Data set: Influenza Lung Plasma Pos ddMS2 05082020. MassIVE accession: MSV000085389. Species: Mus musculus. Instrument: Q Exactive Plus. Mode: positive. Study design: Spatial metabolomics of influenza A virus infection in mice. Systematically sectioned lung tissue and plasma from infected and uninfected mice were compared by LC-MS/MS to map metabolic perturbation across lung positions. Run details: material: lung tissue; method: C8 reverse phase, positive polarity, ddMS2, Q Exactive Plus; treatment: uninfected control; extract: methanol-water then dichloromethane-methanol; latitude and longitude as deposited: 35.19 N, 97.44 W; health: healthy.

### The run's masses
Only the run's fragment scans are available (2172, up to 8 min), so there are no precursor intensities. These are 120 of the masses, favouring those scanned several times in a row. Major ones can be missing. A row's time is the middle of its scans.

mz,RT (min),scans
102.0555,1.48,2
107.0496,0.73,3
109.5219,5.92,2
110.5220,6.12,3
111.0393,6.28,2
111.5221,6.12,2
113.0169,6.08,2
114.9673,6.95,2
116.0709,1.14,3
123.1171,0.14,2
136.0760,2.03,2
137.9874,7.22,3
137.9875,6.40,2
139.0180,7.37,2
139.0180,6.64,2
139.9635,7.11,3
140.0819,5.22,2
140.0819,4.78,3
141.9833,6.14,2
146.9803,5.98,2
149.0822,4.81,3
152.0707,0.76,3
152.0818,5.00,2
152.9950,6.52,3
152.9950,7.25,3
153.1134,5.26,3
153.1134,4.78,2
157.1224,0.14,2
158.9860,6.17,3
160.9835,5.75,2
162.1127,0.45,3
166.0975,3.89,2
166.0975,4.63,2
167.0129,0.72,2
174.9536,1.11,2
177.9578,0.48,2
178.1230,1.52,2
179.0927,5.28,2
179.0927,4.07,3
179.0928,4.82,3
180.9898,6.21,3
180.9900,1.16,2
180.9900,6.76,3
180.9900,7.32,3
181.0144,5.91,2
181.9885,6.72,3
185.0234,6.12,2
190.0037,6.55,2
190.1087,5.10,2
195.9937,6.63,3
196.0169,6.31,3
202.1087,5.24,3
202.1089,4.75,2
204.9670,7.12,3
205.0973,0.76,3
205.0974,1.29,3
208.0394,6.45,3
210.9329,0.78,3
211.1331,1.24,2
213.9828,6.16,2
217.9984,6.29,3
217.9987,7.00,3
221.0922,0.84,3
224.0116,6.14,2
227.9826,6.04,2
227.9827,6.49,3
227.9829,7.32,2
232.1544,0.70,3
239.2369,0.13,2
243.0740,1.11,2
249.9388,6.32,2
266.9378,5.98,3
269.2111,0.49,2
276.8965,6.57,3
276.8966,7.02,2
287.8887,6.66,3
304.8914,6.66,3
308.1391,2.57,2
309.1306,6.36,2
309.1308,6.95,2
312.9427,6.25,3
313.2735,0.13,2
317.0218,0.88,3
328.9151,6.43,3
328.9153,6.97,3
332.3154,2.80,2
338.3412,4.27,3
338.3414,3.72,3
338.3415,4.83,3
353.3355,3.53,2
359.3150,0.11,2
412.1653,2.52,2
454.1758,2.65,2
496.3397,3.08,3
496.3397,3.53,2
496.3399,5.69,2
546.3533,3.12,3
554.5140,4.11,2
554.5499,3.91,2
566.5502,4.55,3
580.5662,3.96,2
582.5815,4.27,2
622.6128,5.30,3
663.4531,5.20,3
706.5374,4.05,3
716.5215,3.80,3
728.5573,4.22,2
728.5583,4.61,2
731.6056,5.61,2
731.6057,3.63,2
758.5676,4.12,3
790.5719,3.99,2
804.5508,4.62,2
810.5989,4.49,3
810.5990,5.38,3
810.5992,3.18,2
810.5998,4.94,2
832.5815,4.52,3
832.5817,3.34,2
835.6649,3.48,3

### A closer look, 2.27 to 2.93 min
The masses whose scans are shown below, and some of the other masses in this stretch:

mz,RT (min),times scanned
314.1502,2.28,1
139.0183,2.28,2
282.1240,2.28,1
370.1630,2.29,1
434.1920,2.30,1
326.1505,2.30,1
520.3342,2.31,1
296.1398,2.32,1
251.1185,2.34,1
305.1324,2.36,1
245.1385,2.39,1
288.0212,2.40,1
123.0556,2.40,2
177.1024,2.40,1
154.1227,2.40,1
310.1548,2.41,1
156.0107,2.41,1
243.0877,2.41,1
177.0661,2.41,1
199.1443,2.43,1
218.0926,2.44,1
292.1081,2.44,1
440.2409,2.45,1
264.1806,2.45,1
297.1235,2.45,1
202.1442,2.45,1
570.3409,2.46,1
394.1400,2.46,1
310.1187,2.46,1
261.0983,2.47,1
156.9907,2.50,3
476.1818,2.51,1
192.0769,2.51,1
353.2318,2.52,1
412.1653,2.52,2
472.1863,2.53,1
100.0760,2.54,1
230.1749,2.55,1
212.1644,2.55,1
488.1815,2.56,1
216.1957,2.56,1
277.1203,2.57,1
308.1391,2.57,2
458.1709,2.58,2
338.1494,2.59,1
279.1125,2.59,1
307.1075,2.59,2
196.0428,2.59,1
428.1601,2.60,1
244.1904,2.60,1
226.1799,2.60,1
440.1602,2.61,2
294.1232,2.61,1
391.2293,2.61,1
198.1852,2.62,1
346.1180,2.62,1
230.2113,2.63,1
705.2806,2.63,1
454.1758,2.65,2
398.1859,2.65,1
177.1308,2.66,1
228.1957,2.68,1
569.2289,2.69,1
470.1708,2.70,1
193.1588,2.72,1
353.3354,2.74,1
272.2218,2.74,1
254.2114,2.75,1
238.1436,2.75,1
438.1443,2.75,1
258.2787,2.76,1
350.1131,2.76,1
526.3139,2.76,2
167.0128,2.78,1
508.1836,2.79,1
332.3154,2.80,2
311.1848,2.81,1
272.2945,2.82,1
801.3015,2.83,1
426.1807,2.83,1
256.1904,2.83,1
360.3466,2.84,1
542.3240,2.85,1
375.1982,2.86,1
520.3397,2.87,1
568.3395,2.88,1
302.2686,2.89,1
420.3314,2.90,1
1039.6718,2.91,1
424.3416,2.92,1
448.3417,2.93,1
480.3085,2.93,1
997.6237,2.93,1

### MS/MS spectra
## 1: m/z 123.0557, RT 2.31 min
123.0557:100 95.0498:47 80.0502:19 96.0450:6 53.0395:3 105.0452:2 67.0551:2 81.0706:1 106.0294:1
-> The ion is C6H7N2O+.

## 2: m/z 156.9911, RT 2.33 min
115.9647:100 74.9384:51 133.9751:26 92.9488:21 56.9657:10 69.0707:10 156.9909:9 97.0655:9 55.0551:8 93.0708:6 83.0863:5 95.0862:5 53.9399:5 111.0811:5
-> Reads as inorganic or metal-containing ion.

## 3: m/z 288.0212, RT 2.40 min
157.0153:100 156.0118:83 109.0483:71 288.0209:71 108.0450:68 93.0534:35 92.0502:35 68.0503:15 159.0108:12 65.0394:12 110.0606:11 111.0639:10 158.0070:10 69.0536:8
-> The ion is C10H11ClN3O3S+.
Assigned peaks:
288.0209 C10H11ClN3O3S+ (precursor)
159.0108 C4H5N3O2S+•
156.0118 C6H6NO2S+
110.0606 C6H8NO+
108.0450 C6H6NO+
92.0502 C6H6N+
68.0503 C4H6N+
65.0394 C5H5+

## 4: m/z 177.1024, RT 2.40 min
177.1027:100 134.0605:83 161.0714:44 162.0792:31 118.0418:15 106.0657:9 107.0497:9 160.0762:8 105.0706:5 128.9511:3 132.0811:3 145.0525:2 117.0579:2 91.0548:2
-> Ion C10H13N2O+, likely [M+H]+ of C10H12N2O; structure open.
Assigned peaks:
177.1027 C10H13N2O+ (precursor)
162.0792 C9H10N2O+•
161.0714 C9H9N2O+
160.0762 C10H10NO+
134.0605 C8H8NO+
118.0418 C8H6O+•
107.0497 C7H7O+
106.0657 C7H8N+
105.0706 C8H9+

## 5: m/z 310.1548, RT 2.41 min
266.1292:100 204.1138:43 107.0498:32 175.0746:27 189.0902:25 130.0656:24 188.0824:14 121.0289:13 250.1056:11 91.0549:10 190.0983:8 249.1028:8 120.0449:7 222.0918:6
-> Ion C18H20N3O2+, likely [M+H]+ of C18H19N3O2; structure open.
Assigned peaks:
266.1292 C16H16N3O+
249.1028 C16H13N2O+
222.0918 C15H12NO+
204.1138 C11H14N3O+
190.0983 C10H12N3O+
189.0902 C10H11N3O+•
188.0824 C10H10N3O+
175.0746 C9H9N3O+•
130.0656 C9H8N+
121.0289 C7H5O2+
120.0449 C7H6NO+
107.0498 C7H7O+
91.0549 C7H7+

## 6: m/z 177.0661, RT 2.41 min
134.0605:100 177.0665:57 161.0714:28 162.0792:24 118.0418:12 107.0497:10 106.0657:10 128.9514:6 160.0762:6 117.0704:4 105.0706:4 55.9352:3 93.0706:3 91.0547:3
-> Tentatively Pemoline, NC1=NC(=O)C(c2ccccc2)O1 (C9H8N2O2, [M+H]+).
Ranked candidates for C9H8N2O2 [M+H]+:
Pemoline, NC1=NC(=O)C(c2ccccc2)O1 (50%)
something else (50%)
Assigned peaks:
177.0665 C9H9N2O2+ (precursor)
134.0605 C8H8NO+
118.0418 C8H6O+•
107.0497 C7H7O+
106.0657 C7H8N+

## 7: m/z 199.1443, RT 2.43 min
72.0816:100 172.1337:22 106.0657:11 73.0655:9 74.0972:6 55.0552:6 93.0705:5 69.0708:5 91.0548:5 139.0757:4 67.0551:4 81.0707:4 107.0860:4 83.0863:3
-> Ion formula probably C10H19N2O2+.
Assigned peaks:
172.1337 C9H18NO2+
139.0757 C8H11O2+
106.0657 C7H8N+
93.0705 C7H9+
91.0548 C7H7+
81.0707 C6H9+
74.0972 C4H12N+
73.0655 C4H9O+
72.0816 C4H10N+
69.0708 C5H9+
67.0551 C5H7+
55.0552 C4H7+

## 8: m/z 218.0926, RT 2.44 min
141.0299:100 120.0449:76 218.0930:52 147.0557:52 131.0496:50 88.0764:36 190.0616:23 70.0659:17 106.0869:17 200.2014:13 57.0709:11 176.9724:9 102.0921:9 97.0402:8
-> Ion formula probably C11H12N3O2+. This ion alone may not settle the call.
Assigned peaks:
218.0930 C11H12N3O2+ (precursor)
190.0616 C9H8N3O2+
147.0557 C8H7N2O+
131.0496 C9H7O+
120.0449 C7H6NO+
97.0402 C4H5N2O+
70.0659 C4H8N+

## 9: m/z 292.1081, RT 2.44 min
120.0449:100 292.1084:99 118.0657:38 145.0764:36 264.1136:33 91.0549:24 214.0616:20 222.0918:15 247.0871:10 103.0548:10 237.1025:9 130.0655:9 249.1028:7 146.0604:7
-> The ion is C17H14N3O2+.
Assigned peaks:
292.1084 C17H14N3O2+ (precursor)
264.1136 C16H14N3O+
249.1028 C16H13N2O+
247.0871 C16H11N2O+
222.0918 C15H12NO+
214.0616 C11H8N3O2+
146.0604 C9H8NO+
145.0764 C9H9N2+
130.0655 C9H8N+
120.0449 C7H6NO+
118.0657 C8H8N+
103.0548 C8H7+
91.0549 C7H7+

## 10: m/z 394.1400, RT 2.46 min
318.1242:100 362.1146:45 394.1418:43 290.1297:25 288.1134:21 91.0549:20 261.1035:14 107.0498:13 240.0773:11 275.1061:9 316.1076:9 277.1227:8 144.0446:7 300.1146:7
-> Ion C21H20N3O5+, likely [M+H]+ of C21H19N3O5; structure open.
Assigned peaks:
394.1418 C21H20N3O5+ (precursor)
362.1146 C20H16N3O4+
318.1242 C19H16N3O2+
300.1146 C19H14N3O+
290.1297 C18H16N3O+
288.1134 C15H16N2O4+•
261.1035 C17H13N2O+
240.0773 C13H10N3O2+
144.0446 C9H6NO+
107.0498 C7H7O+
91.0549 C7H7+

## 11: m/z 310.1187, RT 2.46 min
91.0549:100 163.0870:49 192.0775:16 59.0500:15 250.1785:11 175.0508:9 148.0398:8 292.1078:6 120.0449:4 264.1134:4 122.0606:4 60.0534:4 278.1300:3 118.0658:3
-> Ion formula probably C17H16N3O3+.
Assigned peaks:
192.0775 C9H10N3O2+
175.0508 C9H7N2O2+
163.0870 C9H11N2O+
148.0398 C8H6NO2+
122.0606 C7H8NO+
120.0449 C7H6NO+
91.0549 C7H7+
59.0500 C3H7O+

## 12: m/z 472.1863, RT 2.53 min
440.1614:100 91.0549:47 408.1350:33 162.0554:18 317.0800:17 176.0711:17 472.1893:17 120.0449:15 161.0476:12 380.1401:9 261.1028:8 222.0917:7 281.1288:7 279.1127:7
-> Ion C27H26N3O5+, likely [M+H]+ of C27H25N3O5; structure open.
Assigned peaks:
472.1893 C27H26N3O5+ (precursor)
440.1614 C26H22N3O4+
408.1350 C25H18N3O3+
380.1401 C24H18N3O2+
317.0800 C18H11N3O3+•
261.1028 C17H13N2O+
222.0917 C15H12NO+
176.0711 C10H10NO2+
162.0554 C9H8NO2+
161.0476 C9H7NO2+•
120.0449 C7H6NO+
91.0549 C7H7+

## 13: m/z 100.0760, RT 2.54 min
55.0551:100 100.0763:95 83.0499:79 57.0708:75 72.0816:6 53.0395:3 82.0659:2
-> The ion is C5H10NO+.
Assigned peaks:
100.0763 C5H10NO+ (precursor)
83.0499 C5H7O+
72.0816 C4H10N+
57.0708 C4H9+
55.0551 C4H7+

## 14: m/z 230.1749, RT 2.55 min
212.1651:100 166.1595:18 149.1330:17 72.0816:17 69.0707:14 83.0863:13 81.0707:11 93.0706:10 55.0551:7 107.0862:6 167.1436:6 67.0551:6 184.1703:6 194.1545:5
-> Ion C12H24NO3+, likely [M+H]+ of C12H23NO3; structure open.
Assigned peaks:
212.1651 C12H22NO2+
194.1545 C12H20NO+
184.1703 C11H22NO+
167.1436 C11H19O+
166.1595 C11H20N+
149.1330 C11H17+
107.0862 C8H11+
93.0706 C7H9+
83.0863 C6H11+
81.0707 C6H9+
72.0816 C4H10N+
69.0707 C5H9+
67.0551 C5H7+
55.0551 C4H7+

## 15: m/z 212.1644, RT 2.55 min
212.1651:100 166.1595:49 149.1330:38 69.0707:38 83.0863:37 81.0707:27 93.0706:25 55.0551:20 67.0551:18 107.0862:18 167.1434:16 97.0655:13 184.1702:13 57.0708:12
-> Appears at about the same time as scan 14, and together they fit one molecule, C12H23NO3, as [M+H]+ there and [M+H-H2O]+ here. That would make the ion C12H22NO2+.
Assigned peaks:
212.1651 C12H22NO2+ (precursor)
167.1434 C11H19O+
166.1595 C11H20N+
149.1330 C11H17+
107.0862 C8H11+
97.0655 C6H9O+
93.0706 C7H9+
83.0863 C6H11+
81.0707 C6H9+
69.0707 C5H9+
67.0551 C5H7+
57.0708 C4H9+
55.0551 C4H7+

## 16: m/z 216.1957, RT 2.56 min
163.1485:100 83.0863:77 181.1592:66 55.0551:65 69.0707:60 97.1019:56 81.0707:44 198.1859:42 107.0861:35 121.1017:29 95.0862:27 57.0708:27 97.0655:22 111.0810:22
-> The ion is C12H26NO2+. Class: Fatty Acyls.
Assigned peaks:
198.1859 C12H24NO+
181.1592 C12H21O+
163.1485 C12H19+
121.1017 C9H13+
111.0810 C7H11O+
107.0861 C8H11+
97.1019 C7H13+
97.0655 C6H9O+
95.0862 C7H11+
83.0863 C6H11+
81.0707 C6H9+
69.0707 C5H9+
57.0708 C4H9+
55.0551 C4H7+

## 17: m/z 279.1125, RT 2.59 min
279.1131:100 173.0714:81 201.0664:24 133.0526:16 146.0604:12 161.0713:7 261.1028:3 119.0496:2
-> Ion C17H15N2O2+, likely [M+H]+ of C17H14N2O2; structure open.
Ranked candidates for C17H14N2O2 [M+H]+:
3-benzyl-5-(4-hydroxyphenyl)-1H-pyrazin-2-one, O=c1[nH]cc(-c2ccc(O)cc2)nc1Cc1ccccc1 (15%)
something else (85%)
Assigned peaks:
279.1131 C17H15N2O2+ (precursor)
201.0664 C11H9N2O2+
173.0714 C10H9N2O+
161.0713 C9H9N2O+
146.0604 C9H8NO+
133.0526 C8H7NO+•

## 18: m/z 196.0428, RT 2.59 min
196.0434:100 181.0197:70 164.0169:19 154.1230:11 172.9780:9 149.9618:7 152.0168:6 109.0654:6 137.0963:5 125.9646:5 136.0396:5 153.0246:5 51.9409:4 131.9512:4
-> Ion C9H10NO2S+, likely [M+H]+ of C9H9NO2S; structure open.
Assigned peaks:
196.0434 C9H10NO2S+ (precursor)
181.0197 C8H7NO2S+•
164.0169 C8H6NOS+
152.0168 C7H6NOS+
136.0396 C7H6NO2+
125.9646 C4NO2S+
109.0654 C7H9O+

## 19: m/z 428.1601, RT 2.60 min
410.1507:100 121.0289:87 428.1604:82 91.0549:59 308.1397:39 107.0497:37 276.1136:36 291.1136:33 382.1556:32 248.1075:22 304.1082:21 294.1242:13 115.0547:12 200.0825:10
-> Ion C25H22N3O4+, likely [M+H]+ of C25H21N3O4; structure open.
Ranked candidates for C25H21N3O4 [M+H]+:
O=C(Nc1ncc(-c2ccc(O)cc2)nc1Cc1ccccc1)C(O)c1ccc(O)cc1 (in silico) (12%)
something else (88%)
Assigned peaks:
428.1604 C25H22N3O4+ (precursor)
410.1507 C25H20N3O3+
382.1556 C24H20N3O2+
294.1242 C17H16N3O2+
291.1136 C18H15N2O2+
276.1136 C17H14N3O+
248.1075 C17H14NO+
200.0825 C11H10N3O+
121.0289 C7H5O2+
115.0547 C9H7+
107.0497 C7H7O+
91.0549 C7H7+

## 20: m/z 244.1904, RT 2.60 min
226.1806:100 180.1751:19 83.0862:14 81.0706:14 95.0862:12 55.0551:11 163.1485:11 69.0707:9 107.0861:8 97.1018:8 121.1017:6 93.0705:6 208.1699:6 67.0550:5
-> Ion C13H26NO3+, likely [M+H]+ of C13H25NO3; structure open. Class: Fatty Acyls.
Ranked candidates for C13H25NO3 [M+H]+:
13-amino-13-oxotridecanoic acid, NC(=O)CCCCCCCCCCCC(=O)O (in silico) (21%)
something else (79%)
Assigned peaks:
226.1806 C13H24NO2+
208.1699 C13H22NO+
180.1751 C12H22N+
163.1485 C12H19+
121.1017 C9H13+
107.0861 C8H11+
97.1018 C7H13+
95.0862 C7H11+
93.0705 C7H9+
83.0862 C6H11+
81.0706 C6H9+
69.0707 C5H9+
67.0550 C5H7+
55.0551 C4H7+

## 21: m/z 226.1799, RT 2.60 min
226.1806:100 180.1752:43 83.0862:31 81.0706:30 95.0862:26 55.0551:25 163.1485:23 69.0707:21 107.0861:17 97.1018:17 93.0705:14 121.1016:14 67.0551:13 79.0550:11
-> Comes out with scan 20, and together they fit one molecule, C13H25NO3, as [M+H]+ there and [M+H-H2O]+ here. The ion is then C13H24NO2+.
Assigned peaks:
226.1806 C13H24NO2+ (precursor)
180.1752 C12H22N+
163.1485 C12H19+
121.1016 C9H13+
107.0861 C8H11+
97.1018 C7H13+
95.0862 C7H11+
93.0705 C7H9+
83.0862 C6H11+
81.0706 C6H9+
79.0550 C6H7+
69.0707 C5H9+
67.0551 C5H7+
55.0551 C4H7+

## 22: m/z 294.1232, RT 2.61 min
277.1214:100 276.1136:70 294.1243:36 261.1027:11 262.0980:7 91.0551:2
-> Ion C17H16N3O2+, likely [M+H]+ of C17H15N3O2; structure open.
Ranked candidates for C17H15N3O2 [M+H]+:
4-(6-benzyl-4-hydroxy-5-iminopyrazin-2-yl)phenol, N=c1c(Cc2ccccc2)nc(-c2ccc(O)cc2)cn1O (27%)
something else (73%)
Assigned peaks:
294.1243 C17H16N3O2+ (precursor)
277.1214 C17H15N3O+•
276.1136 C17H14N3O+
262.0980 C16H12N3O+

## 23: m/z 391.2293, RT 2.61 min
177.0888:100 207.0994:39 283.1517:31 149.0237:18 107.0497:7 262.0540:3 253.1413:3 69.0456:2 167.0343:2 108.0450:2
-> [M+H]+, C15H30N6O6, COCN(COC)c1nc(N(COC)COC)nc(N(COC)COC)n1, Hexa(methoxymethyl)melamine [level 2].
Assigned peaks:
253.1413 C9H21N2O6+
69.0456 C3H5N2+

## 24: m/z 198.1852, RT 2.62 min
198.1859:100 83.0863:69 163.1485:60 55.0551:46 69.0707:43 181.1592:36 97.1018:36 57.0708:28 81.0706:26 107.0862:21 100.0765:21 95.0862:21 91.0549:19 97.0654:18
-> The ion is C12H24NO+.
Assigned peaks:
198.1859 C12H24NO+ (precursor)
181.1592 C12H21O+
163.1485 C12H19+
107.0862 C8H11+
100.0765 C5H10NO+
97.1018 C7H13+
97.0654 C6H9O+
95.0862 C7H11+
91.0549 C7H7+
83.0863 C6H11+
81.0706 C6H9+
69.0707 C5H9+
57.0708 C4H9+
55.0551 C4H7+

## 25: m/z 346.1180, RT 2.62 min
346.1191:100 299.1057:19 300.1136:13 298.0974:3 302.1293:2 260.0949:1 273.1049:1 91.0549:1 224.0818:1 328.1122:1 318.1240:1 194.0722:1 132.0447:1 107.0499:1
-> Ion C20H16N3O3+, likely [M+H]+ of C20H15N3O3; structure open.
Assigned peaks:
346.1191 C20H16N3O3+ (precursor)
302.1293 C19H16N3O+
300.1136 C19H14N3O+
299.1057 C19H13N3O+•
273.1049 C18H13N2O+
91.0549 C7H7+

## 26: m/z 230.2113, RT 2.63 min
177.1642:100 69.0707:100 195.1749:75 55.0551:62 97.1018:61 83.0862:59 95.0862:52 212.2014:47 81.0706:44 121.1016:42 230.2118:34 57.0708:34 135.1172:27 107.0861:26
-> Ion C13H28NO2+, likely [M+H]+ of C13H27NO2; structure open. Class: Fatty Acyls.
Ranked candidates for C13H27NO2 [M+H]+:
NC(=O)CCCCCCCCCCCCO (in silico) (7%)
13-amino-tridecanoic acid, NCCCCCCCCCCCCC(=O)O (5%)
12-aminotridecanoic acid, CC(N)CCCCCCCCCCC(=O)O (5%)
something else (83%)
Assigned peaks:
230.2118 C13H28NO2+ (precursor)
212.2014 C13H26NO+
195.1749 C13H23O+
177.1642 C13H21+
135.1172 C10H15+
121.1016 C9H13+
107.0861 C8H11+
97.1018 C7H13+
95.0862 C7H11+
83.0862 C6H11+
81.0706 C6H9+
69.0707 C5H9+
57.0708 C4H9+
55.0551 C4H7+

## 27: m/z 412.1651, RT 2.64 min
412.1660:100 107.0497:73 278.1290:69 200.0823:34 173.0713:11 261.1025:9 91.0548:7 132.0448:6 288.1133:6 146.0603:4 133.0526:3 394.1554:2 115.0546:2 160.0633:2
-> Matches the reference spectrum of Coelenteramide. Formula C25H21N3O3, ion [M+H]+, structure OC(Cc1ccc(O)cc1)=Nc1ncc(-c2ccc(O)cc2)nc1Cc1ccccc1.
Assigned peaks:
412.1660 C25H22N3O3+ (precursor)
200.0823 C11H10N3O+
107.0497 C7H7O+ hydroxybenzyl
91.0548 C7H7+ benzyl/tropylium

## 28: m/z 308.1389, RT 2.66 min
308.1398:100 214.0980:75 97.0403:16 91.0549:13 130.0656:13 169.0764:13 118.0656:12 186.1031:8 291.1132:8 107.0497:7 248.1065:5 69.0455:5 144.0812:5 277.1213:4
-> The ion is C18H18N3O2+.
Assigned peaks:
308.1398 C18H18N3O2+ (precursor)
291.1132 C18H15N2O2+
214.0980 C12H12N3O+
186.1031 C11H12N3+
169.0764 C11H9N2+
144.0812 C10H10N+
130.0656 C9H8N+
118.0656 C8H8N+
107.0497 C7H7O+
97.0403 C4H5N2O+
91.0549 C7H7+
69.0455 C3H5N2+

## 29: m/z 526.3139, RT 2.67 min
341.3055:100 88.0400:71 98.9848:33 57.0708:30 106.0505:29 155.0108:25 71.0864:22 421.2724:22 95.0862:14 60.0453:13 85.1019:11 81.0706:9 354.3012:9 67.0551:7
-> Lipid LPS 18:0 (C24H48NO9P, [M+H]+); chains and positions are not fixed.
Assigned peaks:
421.2724 C21H42O6P+
354.3012 C21H40NO3+
341.3055 C21H41O3+
155.0108 C3H8O5P+
106.0505 C3H8NO3+
98.9848 H4O4P+
95.0862 C7H11+
88.0400 C3H6NO2+
85.1019 C6H13+
81.0706 C6H9+
71.0864 C5H11+
67.0551 C5H7+
60.0453 C2H6NO+
57.0708 C4H9+

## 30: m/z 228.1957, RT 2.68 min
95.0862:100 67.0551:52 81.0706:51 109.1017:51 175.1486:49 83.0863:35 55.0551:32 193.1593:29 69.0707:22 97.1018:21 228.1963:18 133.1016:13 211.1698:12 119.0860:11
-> The ion is C13H26NO2+.
Assigned peaks:
228.1963 C13H26NO2+ (precursor)
211.1698 C13H23O2+
193.1593 C13H21O+
175.1486 C13H19+
133.1016 C10H13+
119.0860 C9H11+
109.1017 C8H13+
97.1018 C7H13+
95.0862 C7H11+
83.0863 C6H11+
81.0706 C6H9+
69.0707 C5H9+
67.0551 C5H7+
55.0551 C4H7+

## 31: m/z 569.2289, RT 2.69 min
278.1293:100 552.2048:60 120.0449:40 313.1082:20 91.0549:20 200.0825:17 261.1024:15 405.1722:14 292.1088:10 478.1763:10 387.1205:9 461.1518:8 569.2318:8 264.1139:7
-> Losses from the precursor: NH3 to 552.2048. By mass alone: 91.0549 C7H7+. Commonly read as 91.0549 (benzyl or tropylium), though other structures fit. Candidate ion formulas, none certain: C28H38N2NaO7S+ 0.43; C25H39N4O7P2+ 0.09.

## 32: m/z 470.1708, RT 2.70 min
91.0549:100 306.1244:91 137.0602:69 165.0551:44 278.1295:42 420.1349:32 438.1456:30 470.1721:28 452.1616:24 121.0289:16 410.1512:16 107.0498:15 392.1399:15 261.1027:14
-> The ion is C27H24N3O5+.
Ranked candidates for C27H23N3O5 [M+H]+:
COC(c1ccc(O)cc1)C1(O)N=C2C(Cc3ccccc3)=NC(c3ccc(O)cc3)=CN2C1=O (in silico) (15%)
COOC1(Cc2ccc(O)cc2)N=C2C(Cc3ccccc3)=NC(c3ccc(O)cc3)=CN2C1=O (3%)
something else (82%)
Assigned peaks:
470.1721 C27H24N3O5+ (precursor)
452.1616 C27H22N3O4+
438.1456 C26H20N3O4+
420.1349 C26H18N3O3+
410.1512 C25H20N3O3+
392.1399 C25H18N3O2+
306.1244 C18H16N3O2+
278.1295 C17H16N3O+
261.1027 C17H13N2O+
165.0551 C9H9O3+
137.0602 C8H9O2+
121.0289 C7H5O2+
107.0498 C7H7O+
91.0549 C7H7+

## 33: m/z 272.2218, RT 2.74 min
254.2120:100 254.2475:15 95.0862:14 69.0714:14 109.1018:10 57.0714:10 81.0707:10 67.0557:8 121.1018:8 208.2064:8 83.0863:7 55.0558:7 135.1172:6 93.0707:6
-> Tentatively Gly-C13:0, CCCCCCCCCCCCC(=O)NCC(=O)O or a related isomer (C15H29NO3, [M+H]+).
Assigned peaks:
254.2120 C15H28NO2+
208.2064 C14H26N+
135.1172 C10H15+
121.1018 C9H13+
109.1018 C8H13+
95.0862 C7H11+
93.0707 C7H9+
83.0863 C6H11+
81.0707 C6H9+

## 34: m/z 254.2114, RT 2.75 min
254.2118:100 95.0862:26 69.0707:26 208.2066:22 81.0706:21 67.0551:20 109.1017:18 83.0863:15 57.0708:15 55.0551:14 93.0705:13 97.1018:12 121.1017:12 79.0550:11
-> Comes out with scan 33, and together they fit one molecule, C15H29NO3, as [M+H]+ there and [M+H-H2O]+ here. That would make the ion C15H28NO2+.
Assigned peaks:
254.2118 C15H28NO2+ (precursor)
208.2066 C14H26N+
121.1017 C9H13+
109.1017 C8H13+
97.1018 C7H13+
95.0862 C7H11+
93.0705 C7H9+
83.0863 C6H11+
81.0706 C6H9+
79.0550 C6H7+
69.0707 C5H9+
67.0551 C5H7+
57.0708 C4H9+
55.0551 C4H7+

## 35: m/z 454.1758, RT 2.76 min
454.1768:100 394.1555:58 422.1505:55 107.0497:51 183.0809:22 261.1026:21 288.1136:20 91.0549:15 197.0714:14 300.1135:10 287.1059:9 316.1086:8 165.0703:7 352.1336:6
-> The ion is C27H24N3O4+. Possibly formed in the source.
Assigned peaks:
454.1768 C27H24N3O4+ (precursor)
422.1505 C26H20N3O3+
394.1555 C25H20N3O2+
352.1336 C24H18NO2+
316.1086 C19H14N3O2+
300.1135 C19H14N3O+
288.1136 C18H14N3O+
287.1059 C18H13N3O+•
261.1026 C17H13N2O+
197.0714 C12H9N2O+
183.0809 C13H11O+
165.0703 C13H9+
107.0497 C7H7O+
91.0549 C7H7+

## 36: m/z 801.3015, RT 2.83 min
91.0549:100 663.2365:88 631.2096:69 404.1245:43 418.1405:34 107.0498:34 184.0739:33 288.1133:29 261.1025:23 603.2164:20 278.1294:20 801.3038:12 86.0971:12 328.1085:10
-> By mass alone: 107.0498 C7H7O+, 91.0549 C7H7+, 86.0971 C5H12N+. Commonly read as 91.0549 (benzyl or tropylium), though other structures fit.

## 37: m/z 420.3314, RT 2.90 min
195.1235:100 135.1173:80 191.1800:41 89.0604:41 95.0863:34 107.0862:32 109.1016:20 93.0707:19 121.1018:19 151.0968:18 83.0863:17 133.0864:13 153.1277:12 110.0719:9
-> Ion C22H46NO6+, likely [M+NH4]+ of C22H42O6; structure open.
Assigned peaks:
195.1235 C8H19O5+
191.1800 C14H23+
153.1277 C10H17O+
151.0968 C6H15O4+
135.1173 C10H15+
121.1018 C9H13+
109.1016 C8H13+
107.0862 C8H11+
95.0863 C7H11+
93.0707 C7H9+
83.0863 C6H11+

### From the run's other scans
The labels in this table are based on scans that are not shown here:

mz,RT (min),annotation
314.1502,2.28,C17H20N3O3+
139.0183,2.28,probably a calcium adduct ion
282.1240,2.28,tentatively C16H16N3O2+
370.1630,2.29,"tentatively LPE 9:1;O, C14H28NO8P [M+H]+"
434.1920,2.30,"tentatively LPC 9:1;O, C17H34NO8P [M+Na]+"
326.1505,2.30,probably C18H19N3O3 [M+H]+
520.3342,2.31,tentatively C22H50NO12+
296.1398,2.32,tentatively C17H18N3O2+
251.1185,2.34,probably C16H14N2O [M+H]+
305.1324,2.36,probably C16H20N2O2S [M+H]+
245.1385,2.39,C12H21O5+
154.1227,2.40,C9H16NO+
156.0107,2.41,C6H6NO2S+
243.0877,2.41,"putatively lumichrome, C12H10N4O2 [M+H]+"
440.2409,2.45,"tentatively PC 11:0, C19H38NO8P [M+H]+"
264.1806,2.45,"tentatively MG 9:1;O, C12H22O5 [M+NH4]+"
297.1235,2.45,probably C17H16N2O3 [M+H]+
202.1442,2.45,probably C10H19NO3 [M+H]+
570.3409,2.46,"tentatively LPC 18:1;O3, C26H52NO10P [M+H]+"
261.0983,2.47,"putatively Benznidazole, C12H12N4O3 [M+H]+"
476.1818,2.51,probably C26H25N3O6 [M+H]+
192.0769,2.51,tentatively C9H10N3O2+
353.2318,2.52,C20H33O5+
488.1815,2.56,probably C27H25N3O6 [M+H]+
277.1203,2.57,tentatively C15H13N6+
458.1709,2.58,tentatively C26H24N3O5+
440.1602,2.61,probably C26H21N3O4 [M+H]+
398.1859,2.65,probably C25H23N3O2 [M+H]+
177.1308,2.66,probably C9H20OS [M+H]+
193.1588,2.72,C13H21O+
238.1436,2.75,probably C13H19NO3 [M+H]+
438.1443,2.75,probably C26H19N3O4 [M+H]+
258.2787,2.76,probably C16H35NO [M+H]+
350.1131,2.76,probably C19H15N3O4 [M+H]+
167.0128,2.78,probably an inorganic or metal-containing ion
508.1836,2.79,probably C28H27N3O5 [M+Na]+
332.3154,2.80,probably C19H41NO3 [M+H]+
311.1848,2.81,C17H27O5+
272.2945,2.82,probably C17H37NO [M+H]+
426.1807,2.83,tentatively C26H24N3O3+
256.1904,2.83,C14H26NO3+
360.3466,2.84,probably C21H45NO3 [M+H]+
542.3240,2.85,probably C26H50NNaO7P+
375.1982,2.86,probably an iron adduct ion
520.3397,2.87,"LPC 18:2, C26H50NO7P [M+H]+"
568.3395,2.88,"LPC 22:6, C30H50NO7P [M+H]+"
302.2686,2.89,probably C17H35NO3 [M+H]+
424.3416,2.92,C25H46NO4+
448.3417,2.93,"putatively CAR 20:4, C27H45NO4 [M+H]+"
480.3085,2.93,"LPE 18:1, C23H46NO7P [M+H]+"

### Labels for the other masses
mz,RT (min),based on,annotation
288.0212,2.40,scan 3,C10H11ClN3O3S+
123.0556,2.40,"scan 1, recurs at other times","probably C6H7N2O+ (perhaps background, or a peak's tail)"
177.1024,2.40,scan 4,probably C10H12N2O [M+H]+
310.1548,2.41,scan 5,probably C18H19N3O2 [M+H]+
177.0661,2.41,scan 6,"tentatively Pemoline, C9H8N2O2 [M+H]+"
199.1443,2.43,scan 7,tentatively C10H19N2O2+
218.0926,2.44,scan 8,tentatively C11H12N3O2+
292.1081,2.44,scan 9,C17H14N3O2+
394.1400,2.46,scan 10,probably C21H19N3O5 [M+H]+
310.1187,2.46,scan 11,tentatively C17H16N3O3+
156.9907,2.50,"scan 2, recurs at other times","probably an inorganic or metal-containing ion (perhaps background, or a peak's tail)"
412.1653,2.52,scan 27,"putatively Coelenteramide, C25H21N3O3 [M+H]+"
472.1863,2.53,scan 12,probably C27H25N3O5 [M+H]+
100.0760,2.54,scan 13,C5H10NO+
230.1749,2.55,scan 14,probably C12H23NO3 [M+H]+
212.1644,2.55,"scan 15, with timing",probably [M+H-H2O]+ of the molecule that gives 230.1749 (C12H23NO3)
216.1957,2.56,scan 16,C12H26NO2+
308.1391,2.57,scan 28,C18H18N3O2+
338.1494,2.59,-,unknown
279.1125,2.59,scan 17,probably C17H14N2O2 [M+H]+
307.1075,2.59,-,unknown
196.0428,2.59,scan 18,probably C9H9NO2S [M+H]+
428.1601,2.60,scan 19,probably C25H21N3O4 [M+H]+
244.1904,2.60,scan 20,probably C13H25NO3 [M+H]+
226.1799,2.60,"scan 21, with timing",probably [M+H-H2O]+ of the molecule that gives 244.1904 (C13H25NO3)
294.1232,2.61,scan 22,probably C17H15N3O2 [M+H]+
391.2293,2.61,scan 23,"putatively Hexa(methoxymethyl)melamine, C15H30N6O6 [M+H]+, usually a lab contaminant"
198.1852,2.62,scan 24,C12H24NO+
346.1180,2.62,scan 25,probably C20H15N3O3 [M+H]+
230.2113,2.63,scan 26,probably C13H27NO2 [M+H]+
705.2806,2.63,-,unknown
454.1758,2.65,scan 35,C27H24N3O4+
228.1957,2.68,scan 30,C13H26NO2+
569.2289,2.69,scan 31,unknown
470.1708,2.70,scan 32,C27H24N3O5+
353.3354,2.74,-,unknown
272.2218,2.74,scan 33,"tentatively Gly-C13:0 or an isomer, C15H29NO3 [M+H]+"
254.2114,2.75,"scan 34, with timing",probably [M+H-H2O]+ of the molecule that gives 272.2218 (tentatively Gly-C13:0 or an isomer)
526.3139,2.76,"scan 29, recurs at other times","LPS 18:0, C24H48NO9P [M+H]+ (perhaps background, or a peak's tail)"
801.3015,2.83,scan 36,unknown
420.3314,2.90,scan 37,probably C22H42O6 [M+NH4]+
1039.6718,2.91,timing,probably [2M+H]+ of the molecule that gives 520.3397 (LPC 18:2)
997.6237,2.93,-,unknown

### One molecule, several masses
- At 2.55 min, 2 masses probably come from one molecule, C12H23NO3: 230.1749 [M+H]+ and 212.1644 [M+H-H2O]+.
- At 2.60 min, 2 masses probably come from one molecule, C13H25NO3: 244.1904 [M+H]+ and 226.1799 [M+H-H2O]+.
- At 2.74 min, 2 masses probably come from one molecule, tentatively Gly-C13:0 or an isomer (C15H29NO3): 272.2218 [M+H]+ and 254.2114 [M+H-H2O]+.
- At 2.87 min, 2 masses probably come from one molecule, LPC 18:2 (C26H50NO7P): 520.3397 [M+H]+ and 1039.6718 [2M+H]+.